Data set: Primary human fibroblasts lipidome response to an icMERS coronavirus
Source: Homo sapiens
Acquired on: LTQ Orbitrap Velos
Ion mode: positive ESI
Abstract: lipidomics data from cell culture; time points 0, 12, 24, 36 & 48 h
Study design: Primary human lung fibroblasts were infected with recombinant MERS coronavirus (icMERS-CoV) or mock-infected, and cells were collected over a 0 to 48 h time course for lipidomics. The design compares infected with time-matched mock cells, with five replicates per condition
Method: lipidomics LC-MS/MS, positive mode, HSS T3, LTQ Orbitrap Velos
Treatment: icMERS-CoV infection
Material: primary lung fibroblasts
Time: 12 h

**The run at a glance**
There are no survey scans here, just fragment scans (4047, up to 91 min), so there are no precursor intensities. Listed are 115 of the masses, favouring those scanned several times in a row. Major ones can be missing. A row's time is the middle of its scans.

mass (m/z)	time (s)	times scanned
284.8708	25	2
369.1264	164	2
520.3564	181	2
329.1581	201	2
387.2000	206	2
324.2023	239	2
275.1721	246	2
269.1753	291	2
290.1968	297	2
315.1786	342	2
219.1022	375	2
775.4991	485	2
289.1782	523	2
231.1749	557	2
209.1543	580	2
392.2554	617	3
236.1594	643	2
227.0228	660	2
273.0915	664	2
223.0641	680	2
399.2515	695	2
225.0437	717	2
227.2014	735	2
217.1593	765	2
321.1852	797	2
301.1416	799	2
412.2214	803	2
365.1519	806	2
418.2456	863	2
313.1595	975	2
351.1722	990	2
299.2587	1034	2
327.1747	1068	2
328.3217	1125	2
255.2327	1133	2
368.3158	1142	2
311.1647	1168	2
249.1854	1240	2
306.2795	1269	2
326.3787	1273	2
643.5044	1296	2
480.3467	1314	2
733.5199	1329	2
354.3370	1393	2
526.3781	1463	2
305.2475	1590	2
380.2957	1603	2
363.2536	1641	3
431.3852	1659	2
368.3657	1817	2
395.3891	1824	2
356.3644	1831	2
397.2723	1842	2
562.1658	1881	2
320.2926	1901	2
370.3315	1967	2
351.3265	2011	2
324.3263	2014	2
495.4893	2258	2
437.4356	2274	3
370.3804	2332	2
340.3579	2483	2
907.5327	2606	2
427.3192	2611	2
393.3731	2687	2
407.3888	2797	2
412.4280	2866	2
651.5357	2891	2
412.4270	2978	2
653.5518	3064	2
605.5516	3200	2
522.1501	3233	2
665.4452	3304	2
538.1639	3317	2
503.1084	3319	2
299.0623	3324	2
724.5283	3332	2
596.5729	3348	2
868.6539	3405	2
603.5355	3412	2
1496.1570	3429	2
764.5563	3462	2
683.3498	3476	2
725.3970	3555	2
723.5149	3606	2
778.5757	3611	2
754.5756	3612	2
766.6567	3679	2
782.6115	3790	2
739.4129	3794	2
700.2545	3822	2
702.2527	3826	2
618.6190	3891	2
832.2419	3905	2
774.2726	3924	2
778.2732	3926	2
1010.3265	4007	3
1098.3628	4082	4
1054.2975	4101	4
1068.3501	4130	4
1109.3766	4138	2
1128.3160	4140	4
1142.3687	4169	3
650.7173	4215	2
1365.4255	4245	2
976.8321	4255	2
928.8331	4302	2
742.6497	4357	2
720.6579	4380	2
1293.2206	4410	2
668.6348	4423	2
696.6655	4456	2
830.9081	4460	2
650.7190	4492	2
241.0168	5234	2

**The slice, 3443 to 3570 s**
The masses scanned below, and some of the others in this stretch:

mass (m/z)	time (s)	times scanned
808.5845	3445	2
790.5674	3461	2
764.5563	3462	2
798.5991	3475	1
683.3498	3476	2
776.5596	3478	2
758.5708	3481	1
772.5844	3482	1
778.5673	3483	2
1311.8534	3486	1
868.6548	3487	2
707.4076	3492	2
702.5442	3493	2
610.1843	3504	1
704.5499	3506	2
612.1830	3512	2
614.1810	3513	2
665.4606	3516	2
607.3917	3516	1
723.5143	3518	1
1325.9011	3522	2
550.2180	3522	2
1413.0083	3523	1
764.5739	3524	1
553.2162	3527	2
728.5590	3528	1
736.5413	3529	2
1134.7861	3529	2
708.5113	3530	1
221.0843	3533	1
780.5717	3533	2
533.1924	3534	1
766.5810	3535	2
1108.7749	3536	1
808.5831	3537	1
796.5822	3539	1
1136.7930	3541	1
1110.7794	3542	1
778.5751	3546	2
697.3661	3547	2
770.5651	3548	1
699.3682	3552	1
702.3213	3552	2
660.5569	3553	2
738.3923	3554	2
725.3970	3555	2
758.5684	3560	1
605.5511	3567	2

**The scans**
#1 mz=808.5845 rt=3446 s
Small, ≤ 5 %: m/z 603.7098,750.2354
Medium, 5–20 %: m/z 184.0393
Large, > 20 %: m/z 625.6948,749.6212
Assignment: The ion is C44H84NNaO8P+. A better scan would help confirm this.

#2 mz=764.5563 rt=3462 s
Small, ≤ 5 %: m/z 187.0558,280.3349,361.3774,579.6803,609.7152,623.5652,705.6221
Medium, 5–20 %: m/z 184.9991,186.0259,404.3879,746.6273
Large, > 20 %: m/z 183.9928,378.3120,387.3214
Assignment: Tentative composition C42H80NNaO7P+. Another ion of the same compound would help confirm this.

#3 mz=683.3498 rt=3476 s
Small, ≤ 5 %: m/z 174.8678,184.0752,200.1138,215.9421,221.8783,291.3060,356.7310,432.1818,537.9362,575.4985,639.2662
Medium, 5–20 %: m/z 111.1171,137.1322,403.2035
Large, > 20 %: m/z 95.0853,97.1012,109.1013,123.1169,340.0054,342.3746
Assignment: Low-mass fragments fit 137.1322 C10H17+, 123.1169 C9H15+, 111.1171 C8H15+, 109.1013 C8H13+, 97.1012 C7H13+, 95.0853 C7H11+. No confident formula. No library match.

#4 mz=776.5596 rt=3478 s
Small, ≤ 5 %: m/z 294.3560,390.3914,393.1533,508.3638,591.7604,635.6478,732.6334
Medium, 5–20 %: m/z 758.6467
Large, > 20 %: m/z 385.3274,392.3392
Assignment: The ion is C45H79NO7P+. A better scan would help confirm this.

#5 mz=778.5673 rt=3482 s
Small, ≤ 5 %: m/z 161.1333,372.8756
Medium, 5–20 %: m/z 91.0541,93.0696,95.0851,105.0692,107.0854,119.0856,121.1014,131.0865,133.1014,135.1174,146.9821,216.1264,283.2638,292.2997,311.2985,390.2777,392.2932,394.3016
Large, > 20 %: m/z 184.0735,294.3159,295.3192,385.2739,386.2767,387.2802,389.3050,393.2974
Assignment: Low-mass fragments fit 135.1174 C10H15+, 133.1014 C10H13+, 121.1014 C9H13+, 119.0856 C9H11+, 107.0854 C8H11+, 105.0692 C8H9+, 95.0851 C7H11+, 93.0696 C7H9+, 91.0541 C7H7+. No confident formula. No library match.

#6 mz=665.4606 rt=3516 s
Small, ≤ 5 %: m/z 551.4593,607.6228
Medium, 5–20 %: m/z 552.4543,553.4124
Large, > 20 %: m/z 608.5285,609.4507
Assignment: Tentative composition C42H64O4P+. The selected precursor is its M+2 isotope peak.

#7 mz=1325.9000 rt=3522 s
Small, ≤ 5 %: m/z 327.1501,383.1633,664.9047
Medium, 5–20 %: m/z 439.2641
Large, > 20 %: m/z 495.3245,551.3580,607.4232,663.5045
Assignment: Tentative composition C84H127O8P2+. Another ion of the same compound would help confirm this. Much of the strong signal is not assigned to this ion.

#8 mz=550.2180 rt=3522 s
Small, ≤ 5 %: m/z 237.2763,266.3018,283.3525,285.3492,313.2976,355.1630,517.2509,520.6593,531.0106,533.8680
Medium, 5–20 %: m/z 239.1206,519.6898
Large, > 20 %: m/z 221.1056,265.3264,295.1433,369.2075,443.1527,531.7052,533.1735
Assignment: Likely siloxane background ion. A better scan would help confirm this.

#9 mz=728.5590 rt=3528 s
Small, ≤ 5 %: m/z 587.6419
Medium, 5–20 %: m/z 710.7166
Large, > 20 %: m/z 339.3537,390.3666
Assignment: The ion is C41H79NO7P+. A better scan would help confirm this. Much of the strong signal is not assigned to this ion.

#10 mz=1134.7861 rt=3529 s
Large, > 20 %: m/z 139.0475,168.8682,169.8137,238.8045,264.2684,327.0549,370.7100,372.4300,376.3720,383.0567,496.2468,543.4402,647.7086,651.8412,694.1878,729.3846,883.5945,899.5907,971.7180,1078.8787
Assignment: Tentative composition C60H112NO18+. A better scan would help confirm this.

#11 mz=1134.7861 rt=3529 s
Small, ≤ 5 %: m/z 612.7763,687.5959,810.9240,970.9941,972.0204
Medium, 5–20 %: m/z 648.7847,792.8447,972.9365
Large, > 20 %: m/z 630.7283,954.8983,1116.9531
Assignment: Tentative composition C60H112NO18+. A better scan would help confirm this. Much of the strong signal is not assigned to this ion.

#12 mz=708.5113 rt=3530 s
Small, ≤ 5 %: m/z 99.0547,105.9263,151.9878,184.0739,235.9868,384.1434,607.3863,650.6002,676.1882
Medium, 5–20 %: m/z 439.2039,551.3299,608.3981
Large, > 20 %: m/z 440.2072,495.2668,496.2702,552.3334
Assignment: Candidate ion formulas, none certain: C46H66N3O3+, score 0.13. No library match.

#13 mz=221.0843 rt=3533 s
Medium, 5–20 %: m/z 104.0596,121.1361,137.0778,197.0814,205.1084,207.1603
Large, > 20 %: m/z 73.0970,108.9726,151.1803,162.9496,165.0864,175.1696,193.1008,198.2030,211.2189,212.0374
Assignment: Likely siloxane background ion. A better scan would help confirm this.

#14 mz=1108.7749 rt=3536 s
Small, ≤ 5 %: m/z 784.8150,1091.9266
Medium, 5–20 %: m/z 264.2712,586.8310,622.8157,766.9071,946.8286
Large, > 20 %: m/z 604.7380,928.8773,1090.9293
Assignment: Tentative composition C58H110NO18+. A better scan would help confirm this. Much of the strong signal is not assigned to this ion.

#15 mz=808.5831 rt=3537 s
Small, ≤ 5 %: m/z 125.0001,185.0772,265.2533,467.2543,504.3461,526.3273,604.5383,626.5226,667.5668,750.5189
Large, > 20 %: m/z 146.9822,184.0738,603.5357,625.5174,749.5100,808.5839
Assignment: Tentative composition C44H84NNaO8P+. A better scan would help confirm this.
Assigned peaks: 146.9822 C2H5NaO4P+; 749.5100 C41H75NaO8P+; 808.5839 C44H84NNaO8P+ precursor

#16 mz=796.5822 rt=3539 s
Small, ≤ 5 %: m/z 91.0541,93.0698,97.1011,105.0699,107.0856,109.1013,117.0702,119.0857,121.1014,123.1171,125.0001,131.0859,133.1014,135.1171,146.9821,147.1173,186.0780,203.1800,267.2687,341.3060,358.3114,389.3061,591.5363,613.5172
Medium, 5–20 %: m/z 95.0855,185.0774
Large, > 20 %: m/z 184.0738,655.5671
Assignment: The ion is C45H83NO8P+.
Assigned peaks: 95.0855 C7H11+; 109.1013 C8H13+; 119.0857 C9H11+; 184.0738 C5H15NO4P+; 203.1800 C15H23+; 341.3060 C21H41O3+; 358.3114 C24H40NO+; 655.5671 C43H75O4+

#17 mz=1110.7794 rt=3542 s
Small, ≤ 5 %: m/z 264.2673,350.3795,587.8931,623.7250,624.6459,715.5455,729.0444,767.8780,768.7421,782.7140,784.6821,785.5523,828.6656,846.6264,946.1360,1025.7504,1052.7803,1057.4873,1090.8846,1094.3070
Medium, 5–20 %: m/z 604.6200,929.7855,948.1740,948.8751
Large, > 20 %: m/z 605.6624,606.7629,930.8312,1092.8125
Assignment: Tentative composition C58H110NO18+. The selected precursor is its M+2 isotope peak.

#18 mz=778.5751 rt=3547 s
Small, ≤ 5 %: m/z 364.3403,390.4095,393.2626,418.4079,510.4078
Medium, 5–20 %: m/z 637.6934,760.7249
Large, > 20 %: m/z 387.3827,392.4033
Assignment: Tentative composition C45H81NO7P+.
Assigned peaks: 387.3827 C24H51O3+

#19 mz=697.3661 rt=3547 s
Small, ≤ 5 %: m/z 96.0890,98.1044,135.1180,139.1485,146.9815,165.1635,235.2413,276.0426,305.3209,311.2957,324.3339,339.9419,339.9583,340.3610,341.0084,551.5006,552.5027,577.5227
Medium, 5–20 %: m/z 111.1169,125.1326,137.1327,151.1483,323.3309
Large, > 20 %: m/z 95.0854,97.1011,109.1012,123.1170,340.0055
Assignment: Low-mass fragments fit 151.1483 C11H19+, 137.1327 C10H17+, 125.1326 C9H17+, 123.1170 C9H15+, 111.1169 C8H15+, 109.1012 C8H13+, 97.1011 C7H13+, 95.0854 C7H11+. No confident formula. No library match.

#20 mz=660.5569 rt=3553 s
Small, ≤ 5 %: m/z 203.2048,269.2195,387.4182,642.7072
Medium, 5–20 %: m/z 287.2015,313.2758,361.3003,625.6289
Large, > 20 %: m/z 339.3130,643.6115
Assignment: Tentative composition C41H74NO5+. Much of the strong signal is not assigned to this ion.

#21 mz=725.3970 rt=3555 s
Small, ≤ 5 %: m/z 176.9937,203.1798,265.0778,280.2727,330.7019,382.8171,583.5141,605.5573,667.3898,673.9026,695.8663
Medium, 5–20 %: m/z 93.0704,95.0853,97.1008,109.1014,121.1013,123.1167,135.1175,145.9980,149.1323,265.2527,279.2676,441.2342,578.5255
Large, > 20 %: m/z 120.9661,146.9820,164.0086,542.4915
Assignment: Low-mass fragments fit 149.1323 C11H17+, 135.1175 C10H15+, 123.1167 C9H15+, 121.1013 C9H13+, 109.1014 C8H13+, 97.1008 C7H13+, 95.0853 C7H11+, 93.0704 C7H9+. No confident formula. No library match.

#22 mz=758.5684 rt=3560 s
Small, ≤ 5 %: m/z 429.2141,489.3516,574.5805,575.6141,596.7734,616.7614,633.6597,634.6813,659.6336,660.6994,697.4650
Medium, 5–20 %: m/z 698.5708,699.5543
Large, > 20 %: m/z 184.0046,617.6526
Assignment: Tentative composition C42H81NO8P+. A better scan would help confirm this.

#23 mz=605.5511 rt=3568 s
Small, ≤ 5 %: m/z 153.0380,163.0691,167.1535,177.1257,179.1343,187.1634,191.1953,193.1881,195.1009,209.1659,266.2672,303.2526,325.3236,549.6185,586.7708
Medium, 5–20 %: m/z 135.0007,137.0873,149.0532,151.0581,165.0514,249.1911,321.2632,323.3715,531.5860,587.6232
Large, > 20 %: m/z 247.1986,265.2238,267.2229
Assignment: The ion is C39H73O4+. A better scan would help confirm this. Much of the strong signal is not assigned to this ion.

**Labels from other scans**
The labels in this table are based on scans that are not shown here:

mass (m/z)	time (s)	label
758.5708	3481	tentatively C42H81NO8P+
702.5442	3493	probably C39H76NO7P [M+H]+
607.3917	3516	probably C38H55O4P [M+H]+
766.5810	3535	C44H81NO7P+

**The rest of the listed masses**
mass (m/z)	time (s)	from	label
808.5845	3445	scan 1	probably C44H84NNaO8P+
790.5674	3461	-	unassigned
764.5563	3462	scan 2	tentatively C42H80NNaO7P+
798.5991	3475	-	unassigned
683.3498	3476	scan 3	unassigned
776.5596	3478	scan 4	probably C45H79NO7P+
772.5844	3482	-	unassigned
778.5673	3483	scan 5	unassigned
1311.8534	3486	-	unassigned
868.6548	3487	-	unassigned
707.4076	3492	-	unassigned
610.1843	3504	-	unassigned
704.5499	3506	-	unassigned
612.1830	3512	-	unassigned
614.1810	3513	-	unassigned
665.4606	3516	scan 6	perhaps an isotope peak of C42H64O4P+
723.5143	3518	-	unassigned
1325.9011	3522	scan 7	tentatively C84H127O8P2+ (the spectrum may be mixed)
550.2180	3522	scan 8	probably a siloxane background ion
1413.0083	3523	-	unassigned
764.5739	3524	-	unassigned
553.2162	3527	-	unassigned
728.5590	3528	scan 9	probably C41H79NO7P+ (the spectrum may be mixed)
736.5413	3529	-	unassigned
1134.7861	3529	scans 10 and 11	tentatively C60H112NO18+
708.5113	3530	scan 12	unassigned
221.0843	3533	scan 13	probably a siloxane background ion
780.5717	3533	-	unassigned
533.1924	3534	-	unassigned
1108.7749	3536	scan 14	tentatively C58H110NO18+ (the spectrum may be mixed)
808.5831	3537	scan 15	tentatively C44H84NNaO8P+
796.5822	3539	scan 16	C45H83NO8P+
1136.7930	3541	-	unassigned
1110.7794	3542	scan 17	perhaps an isotope peak of C58H110NO18+
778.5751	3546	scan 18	tentatively C45H81NO7P+
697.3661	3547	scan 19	unassigned
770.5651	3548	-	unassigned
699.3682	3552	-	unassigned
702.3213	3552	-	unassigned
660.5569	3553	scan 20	tentatively C41H74NO5+ (the spectrum may be mixed)
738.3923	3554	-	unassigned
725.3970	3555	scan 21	unassigned
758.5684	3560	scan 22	tentatively C42H81NO8P+
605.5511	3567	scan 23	probably C39H73O4+ (the spectrum may be mixed)